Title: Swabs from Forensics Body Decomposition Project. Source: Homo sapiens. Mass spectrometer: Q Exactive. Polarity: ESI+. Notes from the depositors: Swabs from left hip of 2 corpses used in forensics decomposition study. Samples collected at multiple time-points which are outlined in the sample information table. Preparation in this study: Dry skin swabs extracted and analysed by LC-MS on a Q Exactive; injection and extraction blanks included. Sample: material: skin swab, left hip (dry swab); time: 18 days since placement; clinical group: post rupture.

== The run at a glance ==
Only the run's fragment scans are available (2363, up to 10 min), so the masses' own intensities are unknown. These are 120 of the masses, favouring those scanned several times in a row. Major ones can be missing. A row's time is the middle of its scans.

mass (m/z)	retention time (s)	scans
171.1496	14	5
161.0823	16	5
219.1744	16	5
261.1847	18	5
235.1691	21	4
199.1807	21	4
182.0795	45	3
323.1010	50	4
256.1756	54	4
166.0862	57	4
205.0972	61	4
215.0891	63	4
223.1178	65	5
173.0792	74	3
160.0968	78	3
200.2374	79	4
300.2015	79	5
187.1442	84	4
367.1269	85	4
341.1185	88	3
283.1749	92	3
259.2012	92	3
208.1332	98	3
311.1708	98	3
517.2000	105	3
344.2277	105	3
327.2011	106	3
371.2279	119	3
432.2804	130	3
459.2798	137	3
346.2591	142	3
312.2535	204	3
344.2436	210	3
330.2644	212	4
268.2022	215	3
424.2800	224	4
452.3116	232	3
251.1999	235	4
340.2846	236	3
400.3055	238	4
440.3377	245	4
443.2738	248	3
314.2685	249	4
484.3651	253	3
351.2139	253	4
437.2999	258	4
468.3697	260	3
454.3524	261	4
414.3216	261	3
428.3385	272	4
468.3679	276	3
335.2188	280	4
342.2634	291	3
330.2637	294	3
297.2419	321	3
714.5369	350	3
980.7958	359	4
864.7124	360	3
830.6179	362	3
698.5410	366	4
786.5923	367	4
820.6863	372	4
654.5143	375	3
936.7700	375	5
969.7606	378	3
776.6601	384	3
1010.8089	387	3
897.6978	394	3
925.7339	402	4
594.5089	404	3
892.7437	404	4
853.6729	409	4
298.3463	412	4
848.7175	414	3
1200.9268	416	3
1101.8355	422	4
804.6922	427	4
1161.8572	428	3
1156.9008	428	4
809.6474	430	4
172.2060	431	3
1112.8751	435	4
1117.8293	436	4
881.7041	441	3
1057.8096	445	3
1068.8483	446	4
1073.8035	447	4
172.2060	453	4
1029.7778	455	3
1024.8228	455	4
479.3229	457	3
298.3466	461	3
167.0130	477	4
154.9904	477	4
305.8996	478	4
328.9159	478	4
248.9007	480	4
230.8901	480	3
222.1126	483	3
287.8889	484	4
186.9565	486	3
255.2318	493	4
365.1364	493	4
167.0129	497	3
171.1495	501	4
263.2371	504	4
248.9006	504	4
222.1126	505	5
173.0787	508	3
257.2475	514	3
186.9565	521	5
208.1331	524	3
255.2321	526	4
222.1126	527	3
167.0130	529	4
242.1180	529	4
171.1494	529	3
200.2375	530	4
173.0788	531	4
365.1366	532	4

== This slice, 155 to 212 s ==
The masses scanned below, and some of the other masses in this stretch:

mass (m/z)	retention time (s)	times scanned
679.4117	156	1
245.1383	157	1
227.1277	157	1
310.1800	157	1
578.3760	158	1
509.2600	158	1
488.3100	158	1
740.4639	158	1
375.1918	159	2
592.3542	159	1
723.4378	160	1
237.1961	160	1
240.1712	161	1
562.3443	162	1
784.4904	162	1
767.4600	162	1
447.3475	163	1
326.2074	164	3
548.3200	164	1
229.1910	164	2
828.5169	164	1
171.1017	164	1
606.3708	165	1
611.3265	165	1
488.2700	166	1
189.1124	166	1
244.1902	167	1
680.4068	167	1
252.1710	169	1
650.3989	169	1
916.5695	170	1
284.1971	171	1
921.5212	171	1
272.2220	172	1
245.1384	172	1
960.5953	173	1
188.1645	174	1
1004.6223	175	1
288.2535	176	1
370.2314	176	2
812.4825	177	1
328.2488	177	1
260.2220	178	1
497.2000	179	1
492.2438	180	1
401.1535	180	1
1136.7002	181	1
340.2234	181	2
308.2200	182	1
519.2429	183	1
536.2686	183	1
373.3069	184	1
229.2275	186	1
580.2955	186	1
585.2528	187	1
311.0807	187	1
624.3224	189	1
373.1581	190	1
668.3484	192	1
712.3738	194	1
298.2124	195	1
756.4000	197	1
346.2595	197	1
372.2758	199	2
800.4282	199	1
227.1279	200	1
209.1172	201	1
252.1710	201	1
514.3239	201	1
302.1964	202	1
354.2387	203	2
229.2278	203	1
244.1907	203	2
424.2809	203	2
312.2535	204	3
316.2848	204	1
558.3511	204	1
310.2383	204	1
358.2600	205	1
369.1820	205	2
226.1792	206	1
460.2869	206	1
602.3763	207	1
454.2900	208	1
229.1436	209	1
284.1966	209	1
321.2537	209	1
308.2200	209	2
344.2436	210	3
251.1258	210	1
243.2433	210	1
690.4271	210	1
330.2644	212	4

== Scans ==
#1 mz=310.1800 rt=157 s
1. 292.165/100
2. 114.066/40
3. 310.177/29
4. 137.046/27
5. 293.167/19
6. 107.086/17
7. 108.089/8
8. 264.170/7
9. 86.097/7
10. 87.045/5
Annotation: Ion formula probably C20H24NO2+.

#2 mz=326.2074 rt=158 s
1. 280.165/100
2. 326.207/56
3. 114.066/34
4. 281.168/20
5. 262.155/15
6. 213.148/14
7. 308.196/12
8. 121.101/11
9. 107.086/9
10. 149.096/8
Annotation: Ion C16H28N3O4+; neutral C16H27N3O4, RDBE 5; structure open.
Annotated peaks:
- 107.086 C8H11+
- 114.066 C4H8N3O+
- 121.101 C9H13+
- 149.096 C10H13O+ loss of C6H15N3O3
- 213.148 C12H21O3+ loss of C4H7N3O
- 262.155 C14H20N3O2+
- 280.165 C14H22N3O3+ loss of C2H6O
- 308.196 C16H26N3O3+ loss of H2O
- 326.207 C16H28N3O4+ (precursor)

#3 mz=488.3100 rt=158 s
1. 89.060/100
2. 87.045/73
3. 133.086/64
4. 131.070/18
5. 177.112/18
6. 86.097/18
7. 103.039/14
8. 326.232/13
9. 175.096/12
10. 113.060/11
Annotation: By mass alone: 113.060 C6H9O2+, 103.039 C4H7O3+, 89.060 C4H9O2+, 87.045 C4H7O2+, 86.097 C5H12N+. Possible markers: 89.060 (polyethylene glycol unit), 86.097 (leucine or isoleucine immonium).

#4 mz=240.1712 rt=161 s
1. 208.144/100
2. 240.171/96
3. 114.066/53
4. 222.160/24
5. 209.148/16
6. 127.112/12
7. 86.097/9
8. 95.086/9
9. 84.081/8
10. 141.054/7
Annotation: Ion formula probably C12H22N3O2+. The call may need more than this one scan.
Annotated peaks:
- 84.081 C5H10N+ loss of C7H12N2O2
- 86.097 C5H12N+ loss of C7H10N2O2
- 95.086 C7H11+ loss of C5H11N3O2
- 114.066 C4H8N3O+ loss of C8H14O
- 127.112 C8H15O+ loss of C4H7N3O
- 208.144 C11H18N3O+ loss of CH4O
- 222.160 C12H20N3O+ loss of H2O
- 240.171 C12H22N3O2+ (precursor)

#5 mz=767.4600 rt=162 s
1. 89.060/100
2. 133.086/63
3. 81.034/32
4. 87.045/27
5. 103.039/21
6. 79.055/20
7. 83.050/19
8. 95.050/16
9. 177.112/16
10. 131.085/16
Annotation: Ion formula probably C34H71O18+. This ion alone may not settle the call.
Annotated peaks:
- 79.055 C6H7+
- 81.034 C5H5O+
- 83.050 C5H7O+
- 87.045 C4H7O2+
- 89.060 C4H9O2+
- 95.050 C6H7O+
- 103.039 C4H7O3+
- 131.085 C10H11+
- 177.112 C8H17O4+

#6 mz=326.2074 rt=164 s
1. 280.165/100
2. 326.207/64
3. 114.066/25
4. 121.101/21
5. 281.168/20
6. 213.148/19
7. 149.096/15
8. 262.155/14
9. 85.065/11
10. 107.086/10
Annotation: Ion formula probably C16H28N3O4+. The call may need more than this one scan.
Annotated peaks:
- 85.065 C5H9O+
- 107.086 C8H11+
- 114.066 C4H8N3O+
- 121.101 C9H13+
- 149.096 C10H13O+ loss of C6H15N3O3
- 213.148 C12H21O3+ loss of C4H7N3O
- 262.155 C14H20N3O2+
- 280.165 C14H22N3O3+ loss of C2H6O
- 326.207 C16H28N3O4+ (precursor)

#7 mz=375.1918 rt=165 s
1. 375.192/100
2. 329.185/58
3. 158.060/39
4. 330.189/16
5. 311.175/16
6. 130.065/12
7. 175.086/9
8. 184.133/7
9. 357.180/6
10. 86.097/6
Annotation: C20H27N2O5+; most likely C20H26N2O5 as [M+H]+. No structure assigned.
Annotated peaks:
- 86.097 C5H12N+
- 130.065 C9H8N+
- 158.060 C10H8NO+
- 175.086 C10H11N2O+
- 184.133 C10H18NO2+ loss of C10H9NO3
- 311.175 C19H23N2O2+ loss of CH2O2 + H2O
- 329.185 C19H25N2O3+ loss of CH2O2
- 357.180 C20H25N2O4+ loss of H2O
- 375.192 C20H27N2O5+ (precursor)

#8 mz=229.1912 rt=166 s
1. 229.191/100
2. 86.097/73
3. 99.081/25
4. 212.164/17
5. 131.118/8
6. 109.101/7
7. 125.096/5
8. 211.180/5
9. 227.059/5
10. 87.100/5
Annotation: C12H25N2O2+; most likely C12H24N2O2 as [M+H]+. No structure assigned.
Annotated peaks:
- 86.097 C5H12N+ loss of C7H13NO2
- 99.081 C6H11O+ loss of C6H14N2O
- 109.101 C8H13+ loss of C4H12N2O2
- 125.096 C8H13O+ loss of C4H12N2O
- 131.118 C6H15N2O+ loss of C6H10O
- 211.180 C12H23N2O+ loss of H2O
- 212.164 C12H22NO2+ loss of NH3
- 229.191 C12H25N2O2+ (precursor)

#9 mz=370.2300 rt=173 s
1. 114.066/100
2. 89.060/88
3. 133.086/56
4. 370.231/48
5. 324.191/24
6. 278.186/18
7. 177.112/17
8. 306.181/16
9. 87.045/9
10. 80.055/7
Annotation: By mass alone: 114.066 C4H8N3O+, 89.060 C4H9O2+, 87.045 C4H7O2+. Possible markers: 89.060 (polyethylene glycol unit).

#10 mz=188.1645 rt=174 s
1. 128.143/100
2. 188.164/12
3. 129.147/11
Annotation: Tentatively 3S-aminodecanoic acid, CCCCCCCC(N)CC(=O)O (C10H21NO2, [M+H]+). Likely class: Carboxylic acids and derivatives.
Annotated peaks:
- 128.143 C8H18N+ loss of C2H4O2
- 188.164 C10H22NO2+ (precursor)
Ranked candidates for C10H21NO2 [M+H]+:
- 3S-aminodecanoic acid, CCCCCCCC(N)CC(=O)O, p=57%
- something else, p=43%

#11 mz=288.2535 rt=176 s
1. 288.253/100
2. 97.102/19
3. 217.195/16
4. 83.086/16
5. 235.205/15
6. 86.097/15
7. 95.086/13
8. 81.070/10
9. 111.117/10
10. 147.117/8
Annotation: The ion is C16H34NO3+.
Annotated peaks:
- 81.070 C6H9+
- 83.086 C6H11+
- 95.086 C7H11+
- 97.102 C7H13+ loss of C9H21NO3
- 111.117 C8H15+ loss of C8H19NO3
- 147.117 C11H15+
- 217.195 C16H25+
- 235.205 C16H27O+ loss of 2 H2O + NH3
- 288.253 C16H34NO3+ (precursor)

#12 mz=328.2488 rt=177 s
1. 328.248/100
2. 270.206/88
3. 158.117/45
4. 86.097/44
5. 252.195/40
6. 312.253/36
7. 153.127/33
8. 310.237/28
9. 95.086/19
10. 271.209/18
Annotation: The ion is C18H34NO4+.
Annotated peaks:
- 86.097 C5H12N+
- 95.086 C7H11+
- 153.127 C10H17O+ loss of C8H17NO3
- 158.117 C8H16NO2+ loss of C10H18O2
- 252.195 C15H26NO2+ loss of C3H8O2
- 270.206 C15H28NO3+ loss of C3H6O
- 310.237 C18H32NO3+ loss of H2O
- 328.248 C18H34NO4+ (precursor)

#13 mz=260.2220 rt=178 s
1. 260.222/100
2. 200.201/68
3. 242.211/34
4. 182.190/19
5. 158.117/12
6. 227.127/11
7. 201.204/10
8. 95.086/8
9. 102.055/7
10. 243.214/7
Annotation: C14H30NO3+; most likely C14H29NO3 as [M+H]+. No structure assigned.
Annotated peaks:
- 95.086 C7H11+
- 102.055 C4H8NO2+ loss of C10H22O
- 158.117 C8H16NO2+ loss of C6H14O
- 182.190 C12H24N+ loss of C2H6O3
- 200.201 C12H26NO+ loss of C2H4O2
- 242.211 C14H28NO2+ loss of H2O
- 260.222 C14H30NO3+ (precursor)

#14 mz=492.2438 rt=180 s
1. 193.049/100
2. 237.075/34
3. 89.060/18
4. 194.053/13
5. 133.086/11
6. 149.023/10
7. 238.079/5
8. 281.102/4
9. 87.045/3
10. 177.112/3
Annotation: C22H38NO11+; most likely C22H34O11 as [M+NH4]+. No structure assigned. Likely class: Benzene and substituted derivatives.
Annotated peaks:
- 89.060 C4H9O2+
- 149.023 C8H5O3+
- 193.049 C10H9O4+
- 237.075 C12H13O5+

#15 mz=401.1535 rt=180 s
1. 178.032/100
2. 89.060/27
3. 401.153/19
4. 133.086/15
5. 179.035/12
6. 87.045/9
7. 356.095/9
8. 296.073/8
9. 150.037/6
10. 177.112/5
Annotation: Tentatively CC(=O)OC1C(=O)N(CCN(C)C)c2ccccc2SC1c1ccc(O)cc1 (C21H24N2O4S, [M+H]+). Likely class: Benzothiazepines.
Annotated peaks:
- 87.045 C4H7O2+
- 150.037 C8H8NS+
- 178.032 C9H8NOS+
- 296.073 C17H14NO2S+ loss of C4H11NO2
- 356.095 C19H18NO4S+ loss of C2H7N
- 401.153 C21H25N2O4S+ (precursor)
Ranked candidates for C21H24N2O4S [M+H]+:
- CC(=O)OC1C(=O)N(CCN(C)C)c2ccccc2SC1c1ccc(O)cc1, p=51%
- something else, p=49%

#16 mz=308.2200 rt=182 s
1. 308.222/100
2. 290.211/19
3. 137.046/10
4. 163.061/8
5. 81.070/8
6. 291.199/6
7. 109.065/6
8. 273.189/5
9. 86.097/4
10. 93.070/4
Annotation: Ion formula probably C18H30NO3+. A better scan would help confirm this.
Annotated peaks:
- 81.070 C6H9+
- 86.097 C5H12N+
- 93.070 C7H9+
- 109.065 C7H9O+ loss of C11H21NO2
- 290.211 C18H28NO2+ loss of H2O
- 308.222 C18H30NO3+ (precursor)

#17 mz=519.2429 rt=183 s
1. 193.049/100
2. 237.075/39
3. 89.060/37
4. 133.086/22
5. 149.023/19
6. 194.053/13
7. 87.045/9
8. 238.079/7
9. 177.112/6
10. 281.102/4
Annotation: Tentatively O=C(OCCOCCOCCOCCO)c1ccc(C(=O)OCCOCCOCCOCCO)cc1 or a related isomer (C24H38O12, [M+H]+). Likely class: Benzene and substituted derivatives.
Annotated peaks:
- 87.045 C4H7O2+
- 89.060 C4H9O2+
- 149.023 C8H5O3+
- 177.112 C8H17O4+
- 193.049 C10H9O4+
- 237.075 C12H13O5+
- 281.102 C14H17O6+
Ranked candidates for C24H38O12 [M+H]+:
- O=C(OCCOCCOCCOCCO)c1ccc(C(=O)OCCOCCOCCOCCO)cc1, p=39%
- O=C(OCCOCCOCCOCCO)c1ccccc1C(=O)OCCOCCOCCOCCO, p=14%
- something else, p=47%

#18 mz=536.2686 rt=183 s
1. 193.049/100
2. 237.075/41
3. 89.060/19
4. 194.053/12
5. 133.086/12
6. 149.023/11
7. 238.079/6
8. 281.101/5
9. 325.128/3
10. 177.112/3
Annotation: Comes out with scan 17, and the two masses fit one molecule, C24H38O12, as [M+H]+ there and [M+NH4]+ here. That would make the ion C24H42NO12+.
Annotated peaks:
- 89.060 C4H9O2+
- 149.023 C8H5O3+
- 193.049 C10H9O4+
- 237.075 C12H13O5+
- 281.101 C14H17O6+
Ranked candidates for C24H38O12 [M+NH4]+:
- O=C(OCCOCCOCCOCCO)c1ccc(C(=O)OCCOCCOCCOCCO)cc1, p=49%
- O=C(OCCOCCOCCOCCO)c1ccccc1C(=O)OCCOCCOCCOCCO, p=11%
- something else, p=40%

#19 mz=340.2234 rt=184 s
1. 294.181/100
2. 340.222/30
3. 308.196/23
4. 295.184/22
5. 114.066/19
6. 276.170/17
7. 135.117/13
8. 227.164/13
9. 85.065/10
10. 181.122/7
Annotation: By mass alone: 135.117 C10H15+, 114.066 C4H8N3O+, 85.065 C5H9O+. Ranked ion formulas (unconfirmed): C17H30N3O4+ 0.14.

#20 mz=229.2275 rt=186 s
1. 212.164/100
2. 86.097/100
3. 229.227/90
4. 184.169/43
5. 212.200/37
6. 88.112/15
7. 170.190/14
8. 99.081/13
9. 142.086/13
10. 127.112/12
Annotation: C13H29N2O+; most likely C13H28N2O as [M+H]+. No structure assigned.
Annotated peaks:
- 86.097 C5H12N+ loss of C8H17NO
- 88.112 C5H14N+ loss of C8H15NO
- 99.081 C6H11O+ loss of C7H18N2
- 127.112 C8H15O+ loss of C5H14N2
- 170.190 C11H24N+ loss of C2H5NO
- 184.169 C11H22NO+ loss of C2H7N
- 229.227 C13H29N2O+ (precursor)

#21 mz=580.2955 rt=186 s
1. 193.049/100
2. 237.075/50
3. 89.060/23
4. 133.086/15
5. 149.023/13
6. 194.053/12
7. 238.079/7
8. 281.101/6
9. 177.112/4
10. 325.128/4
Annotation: C26H46NO13+; most likely C26H42O13 as [M+NH4]+. No structure assigned.
Annotated peaks:
- 89.060 C4H9O2+
- 149.023 C8H5O3+
- 177.112 C8H17O4+
- 193.049 C10H9O4+
- 237.075 C12H13O5+
- 281.101 C14H17O6+

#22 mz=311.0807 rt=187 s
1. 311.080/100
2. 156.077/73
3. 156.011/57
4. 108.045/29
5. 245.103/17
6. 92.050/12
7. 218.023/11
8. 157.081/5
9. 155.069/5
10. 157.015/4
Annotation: Neutral formula C12H14N4O4S ([M+H]+); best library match Sulfadimethoxine, SMILES COc1cc(NS(=O)(=O)c2ccc(N)cc2)nc(OC)n1. Alternative with the same formula: Sulfadoxine (COc1ncnc(NS(=O)(=O)c2ccc(N)cc2)c1OC).
Annotated peaks:
- 92.050 C6H6N+
- 108.045 C6H6NO+
- 156.011 C6H6NO2S+ loss of C6H9N3O2
- 156.077 C6H10N3O2+ loss of C6H5NO2S
- 218.023 C6H8N3O4S+ loss of C6H7N
- 245.103 C12H13N4O2+ loss of H2O2S
- 311.080 C12H15N4O4S+ (precursor)

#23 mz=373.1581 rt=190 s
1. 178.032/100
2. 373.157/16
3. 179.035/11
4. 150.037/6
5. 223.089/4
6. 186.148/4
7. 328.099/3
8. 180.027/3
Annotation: Neutral formula C20H24N2O3S ([M+H]+); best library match Desacetyldiltiazem, SMILES COc1ccc(C2Sc3ccccc3N(CCN(C)C)C(=O)C2O)cc1. Regioisomers cannot be ruled out by MS2.
Annotated peaks:
- 150.037 C8H8NS+
- 178.032 C9H8NOS+ loss of C11H17NO2
- 223.089 C11H15N2OS+ loss of C9H10O2
- 328.099 C18H18NO3S+ loss of C2H7N
- 373.157 C20H25N2O3S+ (precursor)

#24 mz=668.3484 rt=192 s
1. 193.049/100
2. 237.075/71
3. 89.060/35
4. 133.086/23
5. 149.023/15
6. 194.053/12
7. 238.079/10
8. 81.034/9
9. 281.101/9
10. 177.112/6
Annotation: C30H54NO15+; most likely C30H50O15 as [M+NH4]+. No structure assigned. Likely class: Benzene and substituted derivatives.
Annotated peaks:
- 81.034 C5H5O+
- 89.060 C4H9O2+
- 149.023 C8H5O3+
- 177.112 C8H17O4+
- 193.049 C10H9O4+
- 237.075 C12H13O5+
- 281.101 C14H17O6+

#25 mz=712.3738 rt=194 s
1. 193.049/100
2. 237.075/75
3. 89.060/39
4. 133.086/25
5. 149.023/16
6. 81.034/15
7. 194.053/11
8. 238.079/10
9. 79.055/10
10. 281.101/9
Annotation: C32H58NO16+; most likely C32H54O16 as [M+NH4]+. No structure assigned. Likely class: Benzene and substituted derivatives.
Annotated peaks:
- 79.055 C6H7+
- 81.034 C5H5O+
- 89.060 C4H9O2+
- 149.023 C8H5O3+
- 193.049 C10H9O4+
- 237.075 C12H13O5+
- 281.101 C14H17O6+
Ranked candidates for C32H54O16 [M+NH4]+:
- O=C(OCCOCCOCCOCCOCCOCCO)c1ccccc1C(=O)OCCOCCOCCOCCOCCOCCO (in silico), p=9%
- O=C(OCCOCCOCCOCCOCCOCCO)c1ccc(C(=O)OCCOCCOCCOCCOCCOCCO)cc1 (in silico), p=3%
- something else, p=88%

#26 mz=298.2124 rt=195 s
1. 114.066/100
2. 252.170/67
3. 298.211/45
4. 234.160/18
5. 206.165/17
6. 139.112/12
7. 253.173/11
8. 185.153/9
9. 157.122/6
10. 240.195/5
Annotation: C15H28N3O3+ fits the precursor's mass; [M+H]+ of C15H27N3O3. Structure not assigned.
Annotated peaks:
- 114.066 C4H8N3O+ loss of C11H20O2
- 139.112 C9H15O+ loss of C6H13N3O2
- 157.122 C9H17O2+ loss of C6H11N3O
- 185.153 C11H21O2+ loss of C4H7N3O
- 206.165 C12H20N3+ loss of C3H8O3
- 234.160 C13H20N3O+
- 240.195 C14H26NO2+ loss of CH2N2O
- 252.170 C13H22N3O2+ loss of C2H6O
- 298.211 C15H28N3O3+ (precursor)

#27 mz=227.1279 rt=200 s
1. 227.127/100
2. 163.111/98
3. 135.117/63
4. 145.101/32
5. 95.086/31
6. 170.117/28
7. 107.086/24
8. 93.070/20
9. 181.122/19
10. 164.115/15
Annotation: C12H19O4+; most likely C12H18O4 as [M+H]+. No structure assigned.
Annotated peaks:
- 93.070 C7H9+ loss of C5H10O4
- 95.086 C7H11+ loss of C5H8O4
- 107.086 C8H11+ loss of C4H8O4
- 135.117 C10H15+ loss of C2H4O4
- 145.101 C11H13+
- 163.111 C11H15O+ loss of CH2O2 + H2O
- 181.122 C11H17O2+ loss of CH2O2
- 227.127 C12H19O4+ (precursor)

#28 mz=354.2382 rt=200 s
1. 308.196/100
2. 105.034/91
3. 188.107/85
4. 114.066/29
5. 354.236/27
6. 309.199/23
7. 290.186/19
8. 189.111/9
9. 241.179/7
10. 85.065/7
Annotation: Precursor loses C2H6O to 308.196. Ranked ion formulas (unconfirmed): C18H32N3O4+ 0.56. If right, neutral C18H31N3O4, [M+H]+. Under C18H32N3O4+: assigned ions: 308.196 C16H26N3O3+, 290.186 C16H24N3O2+, 188.107 C12H14NO+, 114.066 C4H8N3O+, 105.034 C7H5O+, 85.065 C5H9O+.

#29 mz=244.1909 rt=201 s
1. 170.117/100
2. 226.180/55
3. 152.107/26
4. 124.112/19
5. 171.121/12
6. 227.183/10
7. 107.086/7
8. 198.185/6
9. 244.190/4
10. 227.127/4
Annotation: C13H26NO3+; most likely C13H25NO3 as [M+H]+. No structure assigned. Likely class: Fatty Acyls.
Annotated peaks:
- 107.086 C8H11+
- 124.112 C8H14N+ loss of C5H12O3
- 170.117 C9H16NO2+ loss of C4H10O
- 198.185 C12H24NO+ loss of CH2O2
- 226.180 C13H24NO2+ loss of H2O
- 244.190 C13H26NO3+ (precursor)
Ranked candidates for C13H25NO3 [M+H]+:
- CC(C)CNC(=O)CCCCCCCC(=O)O (in silico), p=15%
- 9-(butylamino)-9-oxononanoic acid, CCCCNC(=O)CCCCCCCC(=O)O, p=12%
- CCC(C)NC(=O)CCCCCCCC(=O)O (in silico), p=3%
- something else, p=70%

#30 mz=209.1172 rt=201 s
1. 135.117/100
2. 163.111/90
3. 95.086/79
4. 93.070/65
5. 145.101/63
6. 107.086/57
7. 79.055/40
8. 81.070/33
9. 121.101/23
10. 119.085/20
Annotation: Elutes with scan 27, and together they fit one molecule, C12H18O4, as [M+H]+ there and [M+H-H2O]+ here. The ion is then C12H17O3+.
Annotated peaks:
- 79.055 C6H7+ loss of C6H10O3
- 81.070 C6H9+ loss of C6H8O3
- 93.070 C7H9+ loss of C5H8O3
- 95.086 C7H11+ loss of C5H6O3
- 107.086 C8H11+ loss of C4H6O3
- 119.085 C9H11+ loss of C3H6O3
- 121.101 C9H13+ loss of C3H4O3
- 135.117 C10H15+ loss of C2H2O3
- 145.101 C11H13+ loss of CH2O2 + H2O
- 163.111 C11H15O+ loss of CH2O2

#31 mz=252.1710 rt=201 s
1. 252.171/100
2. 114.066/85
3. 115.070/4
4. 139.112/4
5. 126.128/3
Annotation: By mass alone: 114.066 C4H8N3O+. Ranked ion formulas (unconfirmed): C13H22N3O2+ 0.09.

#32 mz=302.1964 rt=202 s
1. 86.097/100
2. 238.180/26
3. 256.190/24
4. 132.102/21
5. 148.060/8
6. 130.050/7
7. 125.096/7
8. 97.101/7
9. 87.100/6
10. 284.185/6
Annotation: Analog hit: 3-hydroxypentanoyl leucine | CCC(O)CC(=O)NC(CC(C)C)C(=O)O | [M+H]+ | delta +70.0419 | +C4H6O. (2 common, 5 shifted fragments) Formula C15H27NO5, [M+H]+. The formula is firmer than the structure.
Annotated peaks:
- 86.097 C5H12N+
- 125.096 C8H13O+ loss of C7H15NO4
- 132.102 C6H14NO2+ loss of C9H14O3
- 238.180 C14H24NO2+ loss of CH2O2 + H2O
- 256.190 C14H26NO3+ loss of CH2O2
- 284.185 C15H26NO4+ loss of H2O

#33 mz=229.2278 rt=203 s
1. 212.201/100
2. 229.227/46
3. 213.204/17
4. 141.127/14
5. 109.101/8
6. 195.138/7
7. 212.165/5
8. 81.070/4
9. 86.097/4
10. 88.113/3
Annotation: C13H29N2O+; most likely C13H28N2O as [M+H]+. No structure assigned.
Annotated peaks:
- 81.070 C6H9+
- 109.101 C8H13+
- 141.127 C9H17O+ loss of C4H12N2
- 212.201 C13H26NO+ loss of NH3
- 229.227 C13H29N2O+ (precursor)
Ranked candidates for C13H28N2O [M+H]+:
- N-(4-aminobutyl)nonanamide, CCCCCCCCC(=O)NCCCCN (in silico), p=12%
- something else, p=88%

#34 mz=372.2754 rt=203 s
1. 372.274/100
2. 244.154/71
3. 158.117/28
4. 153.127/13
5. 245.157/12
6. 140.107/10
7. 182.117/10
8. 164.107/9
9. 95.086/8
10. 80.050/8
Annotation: Ion formula probably C20H38NO5+.
Annotated peaks:
- 80.050 C5H6N+
- 95.086 C7H11+
- 140.107 C8H14NO+
- 153.127 C10H17O+
- 158.117 C8H16NO2+
- 164.107 C10H14NO+
- 182.117 C10H16NO2+ loss of C10H22O3
- 244.154 C12H22NO4+ loss of C8H16O
- 372.274 C20H38NO5+ (precursor)

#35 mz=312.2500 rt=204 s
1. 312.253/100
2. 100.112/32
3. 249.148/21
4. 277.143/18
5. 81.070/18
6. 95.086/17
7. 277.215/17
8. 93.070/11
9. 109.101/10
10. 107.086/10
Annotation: By mass alone: 109.101 C8H13+, 107.086 C8H11+, 100.112 C6H14N+, 95.086 C7H11+, 93.070 C7H9+, 81.070 C6H9+.

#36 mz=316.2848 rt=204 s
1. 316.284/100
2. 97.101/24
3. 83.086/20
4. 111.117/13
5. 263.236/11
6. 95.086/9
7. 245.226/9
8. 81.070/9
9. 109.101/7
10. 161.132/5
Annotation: The ion is C18H38NO3+.
Annotated peaks:
- 81.070 C6H9+
- 83.086 C6H11+
- 95.086 C7H11+
- 97.101 C7H13+
- 109.101 C8H13+
- 111.117 C8H15+
- 161.132 C12H17+
- 245.226 C18H29+
- 263.236 C18H31O+ loss of 2 H2O + NH3
- 316.284 C18H38NO3+ (precursor)

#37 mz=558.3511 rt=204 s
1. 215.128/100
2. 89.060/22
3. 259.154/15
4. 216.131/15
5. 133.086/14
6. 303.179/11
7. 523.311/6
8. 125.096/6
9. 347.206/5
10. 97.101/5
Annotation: C25H52NO12+; most likely C25H48O12 as [M+NH4]+. No structure assigned.
Annotated peaks:
- 89.060 C4H9O2+
- 97.101 C7H13+
- 125.096 C8H13O+
- 215.128 C11H19O4+
- 259.154 C13H23O5+
- 303.179 C15H27O6+
- 523.311 C25H47O11+ loss of H2O + NH3
Ranked candidates for C25H48O12 [M+NH4]+:
- O=C(O)CCCCCCCC(=O)OCCOCCOCCOCCOCCOCCOCCOCCO (in silico), p=13%
- O=C(CCCCCCCC(=O)OCCOCCOCCOCCO)OCCOCCOCCOCCO (in silico), p=9%
- something else, p=78%

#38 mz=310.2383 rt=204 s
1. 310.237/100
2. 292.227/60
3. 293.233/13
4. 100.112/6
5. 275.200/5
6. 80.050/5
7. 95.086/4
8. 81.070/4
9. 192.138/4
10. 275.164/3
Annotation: The ion is C18H32NO3+.
Annotated peaks:
- 80.050 C5H6N+
- 81.070 C6H9+
- 95.086 C7H11+
- 100.112 C6H14N+
- 275.200 C18H27O2+ loss of H2O + NH3
- 292.227 C18H30NO2+ loss of H2O
- 310.237 C18H32NO3+ (precursor)

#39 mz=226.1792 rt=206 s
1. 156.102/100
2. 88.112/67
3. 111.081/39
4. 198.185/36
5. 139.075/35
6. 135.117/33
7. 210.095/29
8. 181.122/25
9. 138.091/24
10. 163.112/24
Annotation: The ion is C13H24NO2+. This ion alone may not settle the call.
Annotated peaks:
- 88.112 C5H14N+ loss of C8H10O2
- 111.081 C7H11O+ loss of C6H13NO
- 135.117 C10H15+ loss of C3H9NO2
- 138.091 C8H12NO+ loss of C5H12O
- 139.075 C8H11O2+ loss of C5H13N
- 156.102 C8H14NO2+ loss of C5H10
- 163.112 C11H15O+
- 181.122 C11H17O2+ loss of C2H7N
- 198.185 C12H24NO+ loss of CO

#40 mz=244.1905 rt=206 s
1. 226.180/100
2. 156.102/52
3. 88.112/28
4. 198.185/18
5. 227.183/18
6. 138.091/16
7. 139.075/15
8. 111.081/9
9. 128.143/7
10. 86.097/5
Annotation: C13H26NO3+; most likely C13H25NO3 as [M+H]+. No structure assigned.
Annotated peaks:
- 86.097 C5H12N+ loss of C8H14O3
- 88.112 C5H14N+ loss of C8H12O3
- 111.081 C7H11O+ loss of C6H15NO2
- 128.143 C8H18N+ loss of C5H8O3
- 156.102 C8H14NO2+ loss of C5H12O
- 198.185 C12H24NO+ loss of CH2O2
- 226.180 C13H24NO2+ loss of H2O

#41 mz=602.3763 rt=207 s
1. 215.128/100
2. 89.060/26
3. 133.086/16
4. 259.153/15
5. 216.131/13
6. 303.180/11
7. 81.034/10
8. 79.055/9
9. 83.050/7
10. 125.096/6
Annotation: C27H56NO13+; most likely C27H52O13 as [M+NH4]+. No structure assigned.
Annotated peaks:
- 79.055 C6H7+
- 81.034 C5H5O+
- 83.050 C5H7O+
- 89.060 C4H9O2+
- 125.096 C8H13O+
- 215.128 C11H19O4+
- 259.153 C13H23O5+
- 303.180 C15H27O6+
Ranked candidates for C27H52O13 [M+NH4]+:
- O=C(O)CCCCCCCC(=O)OCCOCCOCCOCCOCCOCCOCCOCCOCCO (in silico), p=15%
- O=C(CCCCCCCC(=O)OCCOCCOCCOCCOCCO)OCCOCCOCCOCCO (in silico), p=7%
- something else, p=78%

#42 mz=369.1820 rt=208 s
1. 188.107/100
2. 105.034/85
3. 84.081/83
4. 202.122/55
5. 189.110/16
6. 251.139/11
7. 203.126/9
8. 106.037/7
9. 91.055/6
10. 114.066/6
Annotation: C21H25N2O4+; most likely C21H24N2O4 as [M+H]+. No structure assigned.
Annotated peaks:
- 84.081 C5H10N+
- 91.055 C7H7+
- 105.034 C7H5O+
- 188.107 C12H14NO+ loss of C9H11NO3
- 202.122 C13H16NO+ loss of C8H9NO3
- 251.139 C13H19N2O3+ loss of C8H6O
Ranked candidates for C21H24N2O4 [M+H]+:
- O=C(Cc1ccccc1)NCCCCC(NC(=O)c1ccccc1)C(=O)O (in silico), p=13%
- phenacyl 2-amino-6-benzamidohexanoate, NC(CCCCNC(=O)c1ccccc1)C(=O)OCC(=O)c1ccccc1, p=6%
- something else, p=81%

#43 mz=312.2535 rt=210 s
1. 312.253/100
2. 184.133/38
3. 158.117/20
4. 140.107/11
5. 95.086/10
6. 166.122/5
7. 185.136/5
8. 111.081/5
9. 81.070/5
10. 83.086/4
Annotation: Ion formula probably C18H34NO3+.
Annotated peaks:
- 81.070 C6H9+
- 83.086 C6H11+
- 95.086 C7H11+
- 111.081 C7H11O+
- 140.107 C8H14NO+ loss of C10H20O2
- 158.117 C8H16NO2+ loss of C10H18O
- 166.122 C10H16NO+ loss of C8H18O2
- 184.133 C10H18NO2+ loss of C8H16O
- 312.253 C18H34NO3+ (precursor)

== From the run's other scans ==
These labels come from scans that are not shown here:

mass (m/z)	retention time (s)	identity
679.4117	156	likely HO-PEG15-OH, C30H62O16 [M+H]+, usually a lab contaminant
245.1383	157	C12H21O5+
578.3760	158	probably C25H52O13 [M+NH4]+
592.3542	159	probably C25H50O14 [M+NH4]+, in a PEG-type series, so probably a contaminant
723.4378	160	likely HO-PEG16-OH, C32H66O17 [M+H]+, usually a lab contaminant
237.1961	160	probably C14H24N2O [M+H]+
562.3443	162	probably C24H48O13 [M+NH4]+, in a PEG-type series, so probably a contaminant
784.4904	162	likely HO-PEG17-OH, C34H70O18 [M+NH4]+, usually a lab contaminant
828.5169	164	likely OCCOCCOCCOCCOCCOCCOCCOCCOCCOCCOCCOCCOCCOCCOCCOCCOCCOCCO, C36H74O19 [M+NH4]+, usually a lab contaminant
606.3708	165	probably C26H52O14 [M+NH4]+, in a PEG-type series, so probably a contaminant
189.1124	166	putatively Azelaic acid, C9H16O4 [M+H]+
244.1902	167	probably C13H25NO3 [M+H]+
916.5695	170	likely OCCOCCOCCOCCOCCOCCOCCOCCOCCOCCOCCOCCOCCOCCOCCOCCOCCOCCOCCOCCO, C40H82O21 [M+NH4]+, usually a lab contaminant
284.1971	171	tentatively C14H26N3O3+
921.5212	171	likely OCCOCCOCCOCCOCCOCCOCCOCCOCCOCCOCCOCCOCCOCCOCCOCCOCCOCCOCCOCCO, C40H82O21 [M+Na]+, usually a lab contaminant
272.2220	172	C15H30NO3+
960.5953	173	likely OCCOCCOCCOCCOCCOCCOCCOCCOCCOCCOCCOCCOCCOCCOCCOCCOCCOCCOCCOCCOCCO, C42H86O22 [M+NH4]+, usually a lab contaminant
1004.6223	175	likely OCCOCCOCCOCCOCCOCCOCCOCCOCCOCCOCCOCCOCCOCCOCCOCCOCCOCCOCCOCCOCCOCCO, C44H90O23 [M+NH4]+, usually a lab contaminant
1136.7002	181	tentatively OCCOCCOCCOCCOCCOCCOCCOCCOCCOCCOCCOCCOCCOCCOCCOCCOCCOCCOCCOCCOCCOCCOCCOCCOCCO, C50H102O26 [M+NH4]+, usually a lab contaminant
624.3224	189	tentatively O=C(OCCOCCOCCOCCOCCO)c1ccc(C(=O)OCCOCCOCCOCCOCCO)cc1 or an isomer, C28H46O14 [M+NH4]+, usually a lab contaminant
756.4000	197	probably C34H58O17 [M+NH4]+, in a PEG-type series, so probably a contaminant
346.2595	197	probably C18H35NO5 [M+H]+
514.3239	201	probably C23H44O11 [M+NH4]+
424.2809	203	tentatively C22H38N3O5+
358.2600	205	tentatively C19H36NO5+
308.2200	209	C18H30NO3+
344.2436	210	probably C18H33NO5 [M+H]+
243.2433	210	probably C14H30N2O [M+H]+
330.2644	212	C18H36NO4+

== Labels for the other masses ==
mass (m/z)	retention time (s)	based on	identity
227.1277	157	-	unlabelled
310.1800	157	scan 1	tentatively C20H24NO2+
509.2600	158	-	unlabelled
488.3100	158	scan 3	unlabelled
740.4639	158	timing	probably [M+NH4]+ of the molecule that gives 723.4378 (likely HO-PEG16-OH), usually a lab contaminant
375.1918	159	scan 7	probably C20H26N2O5 [M+H]+
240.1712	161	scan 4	tentatively C12H22N3O2+
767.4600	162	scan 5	tentatively C34H71O18+
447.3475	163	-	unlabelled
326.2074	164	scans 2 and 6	C16H28N3O4+
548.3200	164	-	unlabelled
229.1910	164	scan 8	probably C12H24N2O2 [M+H]+
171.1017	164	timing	probably [M+H-H2O]+ of the molecule that gives 189.1124 (putatively Azelaic acid)
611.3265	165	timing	probably [M+Na]+ of the molecule that gives 606.3708 (C26H52O14), in a PEG-type series, so probably a contaminant
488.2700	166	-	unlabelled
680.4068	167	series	probably a PEG-type polymer or detergent, one of a series 44.026 Da apart in neutral mass
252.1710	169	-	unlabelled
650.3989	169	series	probably a PEG-type polymer or detergent, one of a series 44.026 Da apart in neutral mass
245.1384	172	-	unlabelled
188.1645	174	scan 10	tentatively 3S-aminodecanoic acid, C10H21NO2 [M+H]+
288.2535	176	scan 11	C16H34NO3+
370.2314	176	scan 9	unlabelled
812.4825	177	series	probably a PEG-type polymer or detergent, one of a series 44.026 Da apart in neutral mass
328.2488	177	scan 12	C18H34NO4+
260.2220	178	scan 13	probably C14H29NO3 [M+H]+
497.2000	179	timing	probably [M+Na]+ of the molecule that gives 492.2438 (C22H34O11), in a PEG-type series, so probably a contaminant
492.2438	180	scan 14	probably C22H34O11 [M+NH4]+, in a PEG-type series, so probably a contaminant
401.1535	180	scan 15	tentatively CC(=O)OC1C(=O)N(CCN(C)C)c2ccccc2SC1c1ccc(O)cc1, C21H24N2O4S [M+H]+
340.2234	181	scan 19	unlabelled
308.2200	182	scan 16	tentatively C18H30NO3+
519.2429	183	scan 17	tentatively O=C(OCCOCCOCCOCCO)c1ccc(C(=O)OCCOCCOCCOCCO)cc1 or an isomer, C24H38O12 [M+H]+, usually a lab contaminant
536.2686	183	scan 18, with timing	probably [M+NH4]+ of the molecule that gives 519.2429 (C24H38O12), usually a lab contaminant
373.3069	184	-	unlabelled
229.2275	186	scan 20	probably C13H28N2O [M+H]+
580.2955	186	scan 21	probably C26H42O13 [M+NH4]+, in a PEG-type series, so probably a contaminant
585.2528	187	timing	probably [M+Na]+ of the molecule that gives 580.2955 (C26H42O13), in a PEG-type series, so probably a contaminant
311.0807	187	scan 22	putatively Sulfadimethoxine or an isomer, C12H14N4O4S [M+H]+, often an added standard
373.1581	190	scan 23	putatively Desacetyldiltiazem, C20H24N2O3S [M+H]+
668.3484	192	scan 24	probably C30H50O15 [M+NH4]+, in a PEG-type series, so probably a contaminant
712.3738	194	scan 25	probably C32H54O16 [M+NH4]+, in a PEG-type series, so probably a contaminant
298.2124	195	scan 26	probably C15H27N3O3 [M+H]+
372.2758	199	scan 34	tentatively C20H38NO5+
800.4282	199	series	probably a PEG-type polymer or detergent, one of a series 44.026 Da apart in neutral mass
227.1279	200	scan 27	probably C12H18O4 [M+H]+
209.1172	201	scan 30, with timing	probably [M+H-H2O]+ of the molecule that gives 227.1279 (C12H18O4)
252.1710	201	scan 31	unlabelled
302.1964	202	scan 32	probably C15H27NO5 [M+H]+
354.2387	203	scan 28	unlabelled
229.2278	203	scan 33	probably C13H28N2O [M+H]+
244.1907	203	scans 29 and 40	probably C13H25NO3 [M+H]+
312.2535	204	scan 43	tentatively C18H34NO3+
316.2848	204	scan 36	C18H38NO3+
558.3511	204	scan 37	probably C25H48O12 [M+NH4]+
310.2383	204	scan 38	C18H32NO3+
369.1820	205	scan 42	probably C21H24N2O4 [M+H]+
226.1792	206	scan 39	probably C13H24NO2+
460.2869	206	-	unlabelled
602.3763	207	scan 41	probably C27H52O13 [M+NH4]+
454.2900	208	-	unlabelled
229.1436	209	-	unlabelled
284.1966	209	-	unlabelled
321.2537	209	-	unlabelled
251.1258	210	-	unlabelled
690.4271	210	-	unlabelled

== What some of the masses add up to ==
- At 160 s, 2 masses probably come from one molecule, likely HO-PEG16-OH (C32H66O17), usually a lab contaminant: 723.4378 [M+H]+ and 740.4639 [M+NH4]+.
- At 165 s, 2 masses probably come from one molecule, C26H52O14, in a PEG-type series, so probably a contaminant: 606.3708 [M+NH4]+ and 611.3265 [M+Na]+.
- At 166 s, 2 masses probably come from one molecule, putatively Azelaic acid (C9H16O4): 189.1124 [M+H]+ and 171.1017 [M+H-H2O]+.
- At 180 s, 2 masses probably come from one molecule, C22H34O11, in a PEG-type series, so probably a contaminant: 492.2438 [M+NH4]+ and 497.2000 [M+Na]+.
- At 183 s, 2 masses probably come from one molecule, tentatively O=C(OCCOCCOCCOCCO)c1ccc(C(=O)OCCOCCOCCOCCO)cc1 or an isomer (C24H38O12), usually a lab contaminant: 519.2429 [M+H]+ and 536.2686 [M+NH4]+.
- At 186 s, 2 masses probably come from one molecule, C26H42O13, in a PEG-type series, so probably a contaminant: 580.2955 [M+NH4]+ and 585.2528 [M+Na]+.
- At 200 s, 2 masses probably come from one molecule, C12H18O4: 227.1279 [M+H]+ and 209.1172 [M+H-H2O]+.